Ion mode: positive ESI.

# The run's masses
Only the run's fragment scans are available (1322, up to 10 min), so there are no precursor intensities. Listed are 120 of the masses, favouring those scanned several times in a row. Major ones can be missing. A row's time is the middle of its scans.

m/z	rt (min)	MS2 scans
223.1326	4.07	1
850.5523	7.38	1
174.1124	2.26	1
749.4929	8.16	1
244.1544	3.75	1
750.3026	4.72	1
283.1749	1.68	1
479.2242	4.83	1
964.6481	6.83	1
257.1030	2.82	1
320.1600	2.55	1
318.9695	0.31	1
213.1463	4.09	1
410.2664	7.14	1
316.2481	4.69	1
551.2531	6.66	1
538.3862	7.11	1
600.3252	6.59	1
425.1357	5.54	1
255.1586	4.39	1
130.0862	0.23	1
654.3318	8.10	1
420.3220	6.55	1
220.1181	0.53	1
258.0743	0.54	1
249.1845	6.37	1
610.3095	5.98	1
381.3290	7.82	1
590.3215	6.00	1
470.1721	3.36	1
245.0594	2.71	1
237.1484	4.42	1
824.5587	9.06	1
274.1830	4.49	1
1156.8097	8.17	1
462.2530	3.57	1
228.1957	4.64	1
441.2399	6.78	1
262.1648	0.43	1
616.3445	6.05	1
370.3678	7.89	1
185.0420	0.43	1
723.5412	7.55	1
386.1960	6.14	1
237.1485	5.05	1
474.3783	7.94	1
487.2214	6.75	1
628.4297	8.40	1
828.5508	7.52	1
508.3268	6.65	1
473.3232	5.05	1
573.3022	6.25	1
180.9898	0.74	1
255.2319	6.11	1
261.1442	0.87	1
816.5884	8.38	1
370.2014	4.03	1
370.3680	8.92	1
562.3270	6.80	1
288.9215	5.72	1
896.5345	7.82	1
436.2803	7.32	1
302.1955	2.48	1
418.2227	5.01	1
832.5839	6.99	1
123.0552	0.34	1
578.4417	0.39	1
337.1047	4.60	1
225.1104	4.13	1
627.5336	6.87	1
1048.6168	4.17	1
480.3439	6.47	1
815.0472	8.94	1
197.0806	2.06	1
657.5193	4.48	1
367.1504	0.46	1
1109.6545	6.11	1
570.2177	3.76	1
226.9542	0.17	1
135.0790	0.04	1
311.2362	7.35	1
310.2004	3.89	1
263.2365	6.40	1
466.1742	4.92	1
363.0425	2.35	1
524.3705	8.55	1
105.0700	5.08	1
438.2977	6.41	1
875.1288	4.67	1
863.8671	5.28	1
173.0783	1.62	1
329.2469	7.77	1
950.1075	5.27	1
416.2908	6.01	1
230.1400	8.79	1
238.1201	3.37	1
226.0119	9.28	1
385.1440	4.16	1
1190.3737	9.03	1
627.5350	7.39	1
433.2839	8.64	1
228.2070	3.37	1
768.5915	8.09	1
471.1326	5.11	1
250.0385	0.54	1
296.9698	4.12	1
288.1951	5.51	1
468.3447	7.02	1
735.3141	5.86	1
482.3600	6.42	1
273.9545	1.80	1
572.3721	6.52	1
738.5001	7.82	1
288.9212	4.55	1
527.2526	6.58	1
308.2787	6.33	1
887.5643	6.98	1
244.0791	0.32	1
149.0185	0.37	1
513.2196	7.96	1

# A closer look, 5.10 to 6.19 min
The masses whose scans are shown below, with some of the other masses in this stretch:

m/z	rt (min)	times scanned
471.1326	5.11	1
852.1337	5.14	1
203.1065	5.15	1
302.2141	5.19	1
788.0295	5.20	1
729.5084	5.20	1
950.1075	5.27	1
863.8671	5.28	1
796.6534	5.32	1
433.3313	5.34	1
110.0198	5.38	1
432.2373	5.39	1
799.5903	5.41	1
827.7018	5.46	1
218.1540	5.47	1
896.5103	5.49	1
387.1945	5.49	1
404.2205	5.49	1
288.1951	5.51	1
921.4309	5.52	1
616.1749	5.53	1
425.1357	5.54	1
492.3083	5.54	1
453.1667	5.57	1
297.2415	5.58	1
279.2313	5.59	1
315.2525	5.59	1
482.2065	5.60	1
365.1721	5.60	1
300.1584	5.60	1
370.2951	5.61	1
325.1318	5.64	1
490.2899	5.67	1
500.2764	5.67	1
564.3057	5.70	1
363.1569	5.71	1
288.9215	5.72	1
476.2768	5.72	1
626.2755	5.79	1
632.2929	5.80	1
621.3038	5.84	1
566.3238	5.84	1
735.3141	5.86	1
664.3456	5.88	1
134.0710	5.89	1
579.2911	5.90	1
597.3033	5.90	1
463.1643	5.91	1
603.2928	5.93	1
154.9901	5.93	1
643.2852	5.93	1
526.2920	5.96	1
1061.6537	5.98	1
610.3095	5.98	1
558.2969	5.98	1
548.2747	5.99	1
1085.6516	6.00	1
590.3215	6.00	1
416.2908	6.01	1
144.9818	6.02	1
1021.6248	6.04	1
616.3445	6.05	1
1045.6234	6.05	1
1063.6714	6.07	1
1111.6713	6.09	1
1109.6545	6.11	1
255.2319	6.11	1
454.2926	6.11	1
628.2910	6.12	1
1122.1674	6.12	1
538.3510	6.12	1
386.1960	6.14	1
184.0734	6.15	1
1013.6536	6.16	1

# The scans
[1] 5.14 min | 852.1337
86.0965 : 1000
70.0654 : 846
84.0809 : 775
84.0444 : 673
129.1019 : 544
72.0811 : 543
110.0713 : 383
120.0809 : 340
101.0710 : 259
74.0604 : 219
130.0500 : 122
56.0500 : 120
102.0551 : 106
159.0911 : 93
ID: Fragments with one fitting formula: 159.0911 C10H11N2+, 130.0500 C5H8NO3+, 129.1019 C6H13N2O+, 120.0809 C8H10N+, 110.0713 C5H8N3+, 102.0551 C4H8NO2+, 101.0710 C4H9N2O+, 86.0965 C5H12N+, 84.0809 C5H10N+, 84.0444 C4H6NO+, 74.0604 C3H8NO+, 72.0811 C4H10N+, 70.0654 C4H8N+, 56.0500 C3H6N+. No confident formula. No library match.

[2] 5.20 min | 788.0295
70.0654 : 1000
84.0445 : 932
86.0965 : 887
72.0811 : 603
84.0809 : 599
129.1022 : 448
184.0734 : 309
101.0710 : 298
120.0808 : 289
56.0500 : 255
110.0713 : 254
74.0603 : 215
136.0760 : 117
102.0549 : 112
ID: Fragments with one fitting formula: 136.0760 C8H10NO+, 129.1022 C6H13N2O+, 120.0808 C8H10N+, 110.0713 C5H8N3+, 102.0549 C4H8NO2+, 101.0710 C4H9N2O+, 86.0965 C5H12N+, 84.0809 C5H10N+, 84.0445 C4H6NO+, 74.0603 C3H8NO+, 72.0811 C4H10N+, 70.0654 C4H8N+, 56.0500 C3H6N+. No confident formula. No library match.

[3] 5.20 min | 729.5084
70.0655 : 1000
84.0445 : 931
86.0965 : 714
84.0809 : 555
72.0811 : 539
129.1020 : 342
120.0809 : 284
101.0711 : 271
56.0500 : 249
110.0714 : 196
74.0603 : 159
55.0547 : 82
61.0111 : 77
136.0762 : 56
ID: Fragments with one fitting formula: 136.0762 C8H10NO+, 129.1020 C6H13N2O+, 120.0809 C8H10N+, 110.0714 C5H8N3+, 101.0711 C4H9N2O+, 86.0965 C5H12N+, 84.0809 C5H10N+, 84.0445 C4H6NO+, 74.0603 C3H8NO+, 72.0811 C4H10N+, 70.0655 C4H8N+, 56.0500 C3H6N+, 55.0547 C4H7+. No confident formula. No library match.

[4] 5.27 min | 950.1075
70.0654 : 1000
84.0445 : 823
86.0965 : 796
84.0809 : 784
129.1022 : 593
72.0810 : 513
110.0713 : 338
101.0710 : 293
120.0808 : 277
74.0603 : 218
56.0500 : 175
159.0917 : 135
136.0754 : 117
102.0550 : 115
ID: Fragments with one fitting formula: 159.0917 C10H11N2+, 136.0754 C8H10NO+, 129.1022 C6H13N2O+, 120.0808 C8H10N+, 110.0713 C5H8N3+, 102.0550 C4H8NO2+, 101.0710 C4H9N2O+, 86.0965 C5H12N+, 84.0809 C5H10N+, 84.0445 C4H6NO+, 74.0603 C3H8NO+, 72.0810 C4H10N+, 70.0654 C4H8N+, 56.0500 C3H6N+. No confident formula. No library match.

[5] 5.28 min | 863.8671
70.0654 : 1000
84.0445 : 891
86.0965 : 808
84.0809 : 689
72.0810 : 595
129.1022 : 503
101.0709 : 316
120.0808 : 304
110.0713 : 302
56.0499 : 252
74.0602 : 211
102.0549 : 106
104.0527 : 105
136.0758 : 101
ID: Fragments with one fitting formula: 136.0758 C8H10NO+, 129.1022 C6H13N2O+, 120.0808 C8H10N+, 110.0713 C5H8N3+, 102.0549 C4H8NO2+, 101.0709 C4H9N2O+, 86.0965 C5H12N+, 84.0809 C5H10N+, 84.0445 C4H6NO+, 74.0602 C3H8NO+, 72.0810 C4H10N+, 70.0654 C4H8N+, 56.0499 C3H6N+. No confident formula. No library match.

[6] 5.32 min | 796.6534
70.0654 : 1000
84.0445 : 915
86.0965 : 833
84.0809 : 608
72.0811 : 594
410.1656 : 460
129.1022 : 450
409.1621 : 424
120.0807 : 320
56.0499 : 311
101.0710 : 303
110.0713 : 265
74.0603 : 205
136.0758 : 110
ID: Fragments with one fitting formula: 136.0758 C8H10NO+, 129.1022 C6H13N2O+, 120.0807 C8H10N+, 110.0713 C5H8N3+, 101.0710 C4H9N2O+, 86.0965 C5H12N+, 84.0809 C5H10N+, 84.0445 C4H6NO+, 74.0603 C3H8NO+, 72.0811 C4H10N+, 70.0654 C4H8N+, 56.0499 C3H6N+. No confident formula. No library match.

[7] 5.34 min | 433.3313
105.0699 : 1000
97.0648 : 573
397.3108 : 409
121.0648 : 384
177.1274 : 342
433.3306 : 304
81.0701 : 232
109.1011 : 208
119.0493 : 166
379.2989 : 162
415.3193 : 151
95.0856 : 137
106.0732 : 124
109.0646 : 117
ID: Composition C27H45O4+; not identified further.
Peaks: 433.3306 C27H45O4+ (precursor); 415.3193 C27H43O3+ (loss of H2O); 397.3108 C27H41O2+ (loss of 2 H2O); 379.2989 C27H39O+ (loss of 3 H2O); 177.1274 C12H17O+; 121.0648 C8H9O+; 119.0493 C8H7O+; 109.1011 C8H13+; 109.0646 C7H9O+; 105.0699 C8H9+; 97.0648 C6H9O+; 95.0856 C7H11+; 81.0701 C6H9+

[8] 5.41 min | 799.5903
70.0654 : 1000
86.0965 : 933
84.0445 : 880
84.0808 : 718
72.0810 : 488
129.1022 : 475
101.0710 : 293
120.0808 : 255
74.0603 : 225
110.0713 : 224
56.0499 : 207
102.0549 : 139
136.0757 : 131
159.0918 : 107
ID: Fragments with one fitting formula: 159.0918 C10H11N2+, 136.0757 C8H10NO+, 129.1022 C6H13N2O+, 120.0808 C8H10N+, 110.0713 C5H8N3+, 102.0549 C4H8NO2+, 101.0710 C4H9N2O+, 86.0965 C5H12N+, 84.0808 C5H10N+, 84.0445 C4H6NO+, 74.0603 C3H8NO+, 72.0810 C4H10N+, 70.0654 C4H8N+, 56.0499 C3H6N+. No confident formula. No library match.

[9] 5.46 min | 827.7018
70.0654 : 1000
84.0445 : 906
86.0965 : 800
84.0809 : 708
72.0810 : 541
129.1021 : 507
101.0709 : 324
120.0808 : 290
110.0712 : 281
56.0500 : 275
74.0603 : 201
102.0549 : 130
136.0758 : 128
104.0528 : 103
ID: Fragments with one fitting formula: 136.0758 C8H10NO+, 129.1021 C6H13N2O+, 120.0808 C8H10N+, 110.0712 C5H8N3+, 102.0549 C4H8NO2+, 101.0709 C4H9N2O+, 86.0965 C5H12N+, 84.0809 C5H10N+, 84.0445 C4H6NO+, 74.0603 C3H8NO+, 72.0810 C4H10N+, 70.0654 C4H8N+, 56.0500 C3H6N+. No confident formula. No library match.

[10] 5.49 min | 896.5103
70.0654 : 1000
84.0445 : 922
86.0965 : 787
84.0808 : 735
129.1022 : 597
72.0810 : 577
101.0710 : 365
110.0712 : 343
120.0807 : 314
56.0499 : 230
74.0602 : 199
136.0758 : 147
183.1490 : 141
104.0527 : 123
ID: Fragments with one fitting formula: 136.0758 C8H10NO+, 129.1022 C6H13N2O+, 120.0807 C8H10N+, 110.0712 C5H8N3+, 101.0710 C4H9N2O+, 86.0965 C5H12N+, 84.0808 C5H10N+, 84.0445 C4H6NO+, 74.0602 C3H8NO+, 72.0810 C4H10N+, 70.0654 C4H8N+, 56.0499 C3H6N+. No confident formula. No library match.

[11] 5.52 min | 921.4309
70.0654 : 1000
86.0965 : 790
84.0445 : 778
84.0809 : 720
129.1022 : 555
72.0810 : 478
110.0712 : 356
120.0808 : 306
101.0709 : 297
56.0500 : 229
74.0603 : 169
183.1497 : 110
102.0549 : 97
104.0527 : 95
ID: Fragments with one fitting formula: 129.1022 C6H13N2O+, 120.0808 C8H10N+, 110.0712 C5H8N3+, 102.0549 C4H8NO2+, 101.0709 C4H9N2O+, 86.0965 C5H12N+, 84.0809 C5H10N+, 84.0445 C4H6NO+, 74.0603 C3H8NO+, 72.0810 C4H10N+, 70.0654 C4H8N+, 56.0500 C3H6N+. No confident formula. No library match.

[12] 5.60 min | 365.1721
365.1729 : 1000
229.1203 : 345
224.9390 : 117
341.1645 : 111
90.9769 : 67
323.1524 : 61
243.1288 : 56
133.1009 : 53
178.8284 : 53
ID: Ion formula probably C21H26NaO4+. This scan alone may not settle the call.

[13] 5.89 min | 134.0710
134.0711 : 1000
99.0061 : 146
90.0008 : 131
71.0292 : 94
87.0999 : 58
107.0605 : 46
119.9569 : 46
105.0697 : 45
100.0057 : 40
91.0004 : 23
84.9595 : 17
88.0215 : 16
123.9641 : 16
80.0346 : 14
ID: Composition C7H8N3+; not identified further. This scan alone may not settle the call.

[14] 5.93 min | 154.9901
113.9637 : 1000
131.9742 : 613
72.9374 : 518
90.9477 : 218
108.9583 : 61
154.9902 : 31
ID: Reads as inorganic or metal-containing ion.

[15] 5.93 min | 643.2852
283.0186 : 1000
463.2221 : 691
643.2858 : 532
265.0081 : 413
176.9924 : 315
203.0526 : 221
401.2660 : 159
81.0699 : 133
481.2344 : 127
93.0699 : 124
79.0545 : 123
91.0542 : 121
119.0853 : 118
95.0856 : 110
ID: Tentatively the lipid LPI 20:4 (C29H49O12P, [M+Na]+).
Peaks: 643.2858 C29H49NaO12P+ (precursor); 463.2221 C23H37NaO6P+ (loss of C6H12O6); 283.0186 C6H13NaO9P+; 265.0081 C6H11NaO8P+; 203.0526 C6H12NaO6+; 176.9924 C3H7NaO5P+; 119.0853 C9H11+; 95.0856 C7H11+; 93.0699 C7H9+; 91.0542 C7H7+; 81.0699 C6H9+; 79.0545 C6H7+

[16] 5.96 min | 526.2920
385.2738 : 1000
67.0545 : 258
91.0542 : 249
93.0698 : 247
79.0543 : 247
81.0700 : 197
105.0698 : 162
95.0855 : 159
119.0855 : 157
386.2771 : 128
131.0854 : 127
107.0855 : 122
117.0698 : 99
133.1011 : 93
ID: LPE 22:6, C27H44NO7P, [M+H]+; lysophosphatidylethanolamine by its class-specific fragments.
Peaks: 385.2738 C25H37O3+ (loss of C2H8NO4P); 133.1011 C10H13+; 131.0854 C10H11+; 119.0855 C9H11+; 117.0698 C9H9+; 107.0855 C8H11+; 105.0698 C8H9+; 95.0855 C7H11+; 93.0698 C7H9+; 91.0542 C7H7+; 81.0700 C6H9+; 79.0543 C6H7+; 67.0545 C5H7+

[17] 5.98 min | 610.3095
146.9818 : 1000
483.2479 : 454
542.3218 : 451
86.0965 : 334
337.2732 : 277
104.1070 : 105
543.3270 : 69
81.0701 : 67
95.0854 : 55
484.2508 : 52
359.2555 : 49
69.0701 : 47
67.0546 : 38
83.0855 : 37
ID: Fragments with one fitting formula: 104.1070 C5H14NO+, 95.0854 C7H11+, 86.0965 C5H12N+, 81.0701 C6H9+. No confident formula. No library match.

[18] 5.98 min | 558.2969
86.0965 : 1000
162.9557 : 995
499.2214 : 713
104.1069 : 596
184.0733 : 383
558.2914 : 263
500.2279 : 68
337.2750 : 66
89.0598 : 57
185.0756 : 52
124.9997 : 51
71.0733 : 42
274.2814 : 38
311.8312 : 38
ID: Likely the lipid LPC 18:2 (C26H50NO7P, [M+K]+).
Peaks: 558.2914 C26H50KNO7P+ (precursor); 499.2214 C23H41KO7P+ (loss of C3H9N); 337.2750 C21H37O3+; 162.9557 C2H5KO4P+; 104.1069 C5H14NO+; 86.0965 C5H12N+

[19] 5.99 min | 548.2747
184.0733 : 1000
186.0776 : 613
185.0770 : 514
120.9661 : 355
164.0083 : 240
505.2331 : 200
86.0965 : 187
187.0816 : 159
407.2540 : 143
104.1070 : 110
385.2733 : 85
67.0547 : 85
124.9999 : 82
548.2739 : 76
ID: Elutes with scan 16, and together they fit one molecule, C27H44NO7P, as [M+H]+ there and [M+Na]+ here. So this ion is probably C27H44NNaO7P+.
Peaks: 548.2739 C27H44NNaO7P+ (precursor); 505.2331 C25H39NaO7P+ (loss of C2H5N); 385.2733 C25H37O3+ (loss of C2H7NNaO4P); 164.0083 C2H8NNaO4P+; 104.1070 C5H14NO+; 86.0965 C5H12N+; 67.0547 C5H7+

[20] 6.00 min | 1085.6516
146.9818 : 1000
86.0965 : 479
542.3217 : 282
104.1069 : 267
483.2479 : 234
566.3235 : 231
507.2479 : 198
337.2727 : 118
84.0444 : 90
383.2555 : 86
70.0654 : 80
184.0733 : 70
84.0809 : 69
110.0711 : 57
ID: Fragments with one fitting formula: 110.0711 C5H8N3+, 104.1069 C5H14NO+, 86.0965 C5H12N+, 84.0809 C5H10N+, 84.0444 C4H6NO+, 70.0654 C4H8N+. No confident formula. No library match.

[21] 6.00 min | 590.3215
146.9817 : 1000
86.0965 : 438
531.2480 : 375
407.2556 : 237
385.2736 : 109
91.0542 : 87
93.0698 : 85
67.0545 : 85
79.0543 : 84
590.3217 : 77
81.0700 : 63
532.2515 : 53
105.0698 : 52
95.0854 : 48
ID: Tentatively the lipid LPC 22:6 (C30H50NO7P, [M+Na]+).
Peaks: 590.3217 C30H50NNaO7P+ (precursor); 531.2480 C27H41NaO7P+ (loss of C3H9N); 385.2736 C25H37O3+; 146.9817 C2H5NaO4P+; 105.0698 C8H9+; 95.0854 C7H11+; 93.0698 C7H9+; 91.0542 C7H7+; 86.0965 C5H12N+; 81.0700 C6H9+; 79.0543 C6H7+; 67.0545 C5H7+

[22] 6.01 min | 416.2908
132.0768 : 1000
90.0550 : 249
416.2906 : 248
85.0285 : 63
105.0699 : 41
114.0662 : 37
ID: Formula candidates: C24H38N3O3+ 0.79. If right, neutral C24H37N3O3, [M+H]+. If C24H38N3O3+: assigned ions: 132.0768 C4H10N3O2+, 105.0699 C8H9+, 90.0550 C3H8NO2+, 85.0285 C4H5O2+. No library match.

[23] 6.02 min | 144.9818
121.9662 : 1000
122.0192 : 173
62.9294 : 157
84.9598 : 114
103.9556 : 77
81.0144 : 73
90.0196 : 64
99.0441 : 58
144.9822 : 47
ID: Reads as inorganic or metal-containing ion.

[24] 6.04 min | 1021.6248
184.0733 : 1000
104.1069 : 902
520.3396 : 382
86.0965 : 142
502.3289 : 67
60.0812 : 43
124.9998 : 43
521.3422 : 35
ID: Fragments with one fitting formula: 104.1069 C5H14NO+, 86.0965 C5H12N+. No confident formula. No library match.

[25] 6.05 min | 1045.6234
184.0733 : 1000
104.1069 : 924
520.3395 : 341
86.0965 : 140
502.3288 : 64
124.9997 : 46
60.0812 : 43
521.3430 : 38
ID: Fragments with one fitting formula: 104.1069 C5H14NO+, 86.0965 C5H12N+. No confident formula. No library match.

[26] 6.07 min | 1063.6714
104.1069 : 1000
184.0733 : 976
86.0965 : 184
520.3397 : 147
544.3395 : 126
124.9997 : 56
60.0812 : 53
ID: Fragments with one fitting formula: 104.1069 C5H14NO+, 86.0965 C5H12N+, 60.0812 C3H10N+. No confident formula. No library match.

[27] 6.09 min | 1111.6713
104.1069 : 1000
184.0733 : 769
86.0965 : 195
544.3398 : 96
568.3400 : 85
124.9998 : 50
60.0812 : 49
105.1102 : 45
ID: Tentatively the lipid LPC 21:5 (C29H50NO7P, [2M+H]+). This ion alone may not settle the call.
Peaks: 184.0733 C5H15NO4P+; 124.9998 C2H6O4P+; 104.1069 C5H14NO+; 86.0965 C5H12N+; 60.0812 C3H10N+

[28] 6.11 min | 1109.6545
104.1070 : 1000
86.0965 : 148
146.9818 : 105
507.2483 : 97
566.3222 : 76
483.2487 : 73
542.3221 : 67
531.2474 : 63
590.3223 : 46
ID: Ion formula probably C56H100N2NaO14P2+.
Peaks: 146.9818 C2H5NaO4P+; 104.1070 C5H14NO+; 86.0965 C5H12N+

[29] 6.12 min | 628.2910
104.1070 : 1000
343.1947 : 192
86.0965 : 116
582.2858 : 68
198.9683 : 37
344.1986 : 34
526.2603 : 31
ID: Fragments with one fitting formula: 104.1070 C5H14NO+, 86.0965 C5H12N+. No confident formula. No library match.

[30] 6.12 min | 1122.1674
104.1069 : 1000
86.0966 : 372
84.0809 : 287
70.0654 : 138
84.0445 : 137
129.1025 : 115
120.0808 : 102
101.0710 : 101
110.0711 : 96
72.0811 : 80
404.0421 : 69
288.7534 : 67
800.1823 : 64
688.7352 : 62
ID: Fragments with one fitting formula: 129.1025 C6H13N2O+, 120.0808 C8H10N+, 110.0711 C5H8N3+, 104.1069 C5H14NO+, 101.0710 C4H9N2O+, 86.0966 C5H12N+, 84.0809 C5H10N+, 84.0445 C4H6NO+, 72.0811 C4H10N+, 70.0654 C4H8N+. No confident formula. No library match.

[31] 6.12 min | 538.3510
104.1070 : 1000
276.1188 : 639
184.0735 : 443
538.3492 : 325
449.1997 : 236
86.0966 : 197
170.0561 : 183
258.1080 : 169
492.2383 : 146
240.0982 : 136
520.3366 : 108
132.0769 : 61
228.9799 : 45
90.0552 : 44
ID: Fragments with one fitting formula: 170.0561 C6H8N3O3+, 104.1070 C5H14NO+, 86.0966 C5H12N+. No confident formula. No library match.

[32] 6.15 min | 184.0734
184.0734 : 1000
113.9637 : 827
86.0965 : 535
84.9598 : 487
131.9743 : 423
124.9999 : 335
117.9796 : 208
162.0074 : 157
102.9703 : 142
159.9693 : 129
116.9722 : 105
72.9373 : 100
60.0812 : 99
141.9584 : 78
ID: Composition C5H15NO4P+; not identified further. Much of the strong signal is not assigned to this ion.

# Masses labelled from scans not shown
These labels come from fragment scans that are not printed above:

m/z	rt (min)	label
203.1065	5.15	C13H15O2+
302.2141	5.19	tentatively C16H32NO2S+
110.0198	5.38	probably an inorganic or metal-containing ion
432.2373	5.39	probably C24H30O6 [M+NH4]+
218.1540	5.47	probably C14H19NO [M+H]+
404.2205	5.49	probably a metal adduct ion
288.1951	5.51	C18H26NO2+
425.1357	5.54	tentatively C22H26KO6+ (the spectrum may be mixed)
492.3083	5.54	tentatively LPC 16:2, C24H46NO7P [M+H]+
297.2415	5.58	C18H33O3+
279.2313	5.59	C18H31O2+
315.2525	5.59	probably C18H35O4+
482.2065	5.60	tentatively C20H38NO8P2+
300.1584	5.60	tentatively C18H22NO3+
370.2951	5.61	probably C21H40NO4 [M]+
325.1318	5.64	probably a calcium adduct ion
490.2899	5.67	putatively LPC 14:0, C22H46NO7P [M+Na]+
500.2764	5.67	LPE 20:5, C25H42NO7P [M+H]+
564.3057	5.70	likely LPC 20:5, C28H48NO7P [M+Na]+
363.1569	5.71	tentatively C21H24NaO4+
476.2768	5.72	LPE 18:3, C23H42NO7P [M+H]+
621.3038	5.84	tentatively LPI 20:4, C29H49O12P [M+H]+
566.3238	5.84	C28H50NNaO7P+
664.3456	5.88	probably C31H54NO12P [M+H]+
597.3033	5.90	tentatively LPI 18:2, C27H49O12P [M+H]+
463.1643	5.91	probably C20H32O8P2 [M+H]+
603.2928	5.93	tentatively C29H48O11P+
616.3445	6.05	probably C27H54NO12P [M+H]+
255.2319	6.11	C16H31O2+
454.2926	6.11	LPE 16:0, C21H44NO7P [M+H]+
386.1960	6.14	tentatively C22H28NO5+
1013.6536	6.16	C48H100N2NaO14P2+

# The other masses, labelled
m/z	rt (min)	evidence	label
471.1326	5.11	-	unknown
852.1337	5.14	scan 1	unknown
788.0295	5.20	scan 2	unknown
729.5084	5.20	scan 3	unknown
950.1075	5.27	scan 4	unknown
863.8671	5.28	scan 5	unknown
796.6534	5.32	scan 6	unknown
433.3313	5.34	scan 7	C27H45O4+
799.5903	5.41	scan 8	unknown
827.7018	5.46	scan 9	unknown
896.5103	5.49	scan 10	unknown
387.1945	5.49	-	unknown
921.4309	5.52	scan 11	unknown
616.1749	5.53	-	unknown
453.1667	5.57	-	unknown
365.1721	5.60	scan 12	tentatively C21H26NaO4+
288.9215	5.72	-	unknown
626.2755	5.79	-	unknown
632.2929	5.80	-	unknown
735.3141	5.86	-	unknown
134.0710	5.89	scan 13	probably C7H8N3+
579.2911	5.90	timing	probably [M+H-H2O]+ of the molecule that gives 597.3033 (tentatively LPI 18:2)
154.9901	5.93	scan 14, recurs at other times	probably an inorganic or metal-containing ion (perhaps background, or a peak's tail)
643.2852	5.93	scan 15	tentatively LPI 20:4, C29H49O12P [M+Na]+
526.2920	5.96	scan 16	LPE 22:6, C27H44NO7P [M+H]+
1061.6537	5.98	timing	probably [2M+Na]+ of the molecule that gives 558.2969 (likely LPC 18:2)
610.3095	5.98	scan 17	unknown
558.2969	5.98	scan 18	likely LPC 18:2, C26H50NO7P [M+K]+
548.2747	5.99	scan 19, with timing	probably [M+Na]+ of the molecule that gives 526.2920 (LPE 22:6)
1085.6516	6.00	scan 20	unknown
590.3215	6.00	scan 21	tentatively LPC 22:6, C30H50NO7P [M+Na]+
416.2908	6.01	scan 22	unknown
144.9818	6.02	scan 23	probably an inorganic or metal-containing ion
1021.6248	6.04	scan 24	unknown
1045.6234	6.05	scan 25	unknown
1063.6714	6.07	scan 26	unknown
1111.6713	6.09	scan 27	tentatively LPC 21:5, C29H50NO7P [2M+H]+
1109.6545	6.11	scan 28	tentatively C56H100N2NaO14P2+
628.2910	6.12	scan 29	unknown
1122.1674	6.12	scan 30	unknown
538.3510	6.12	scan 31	unknown
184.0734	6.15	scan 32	probably C5H15NO4P+ (the spectrum may be mixed)

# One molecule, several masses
- At 5.90 min, 2 masses probably come from one molecule, tentatively LPI 18:2 (C27H49O12P): 597.3033 [M+H]+ and 579.2911 [M+H-H2O]+.
- At 5.96 min, 2 masses probably come from one molecule, LPE 22:6 (C27H44NO7P): 526.2920 [M+H]+ and 548.2747 [M+Na]+.
- At 5.98 min, 2 masses probably come from one molecule, likely LPC 18:2 (C26H50NO7P): 558.2969 [M+K]+ and 1061.6537 [2M+Na]+.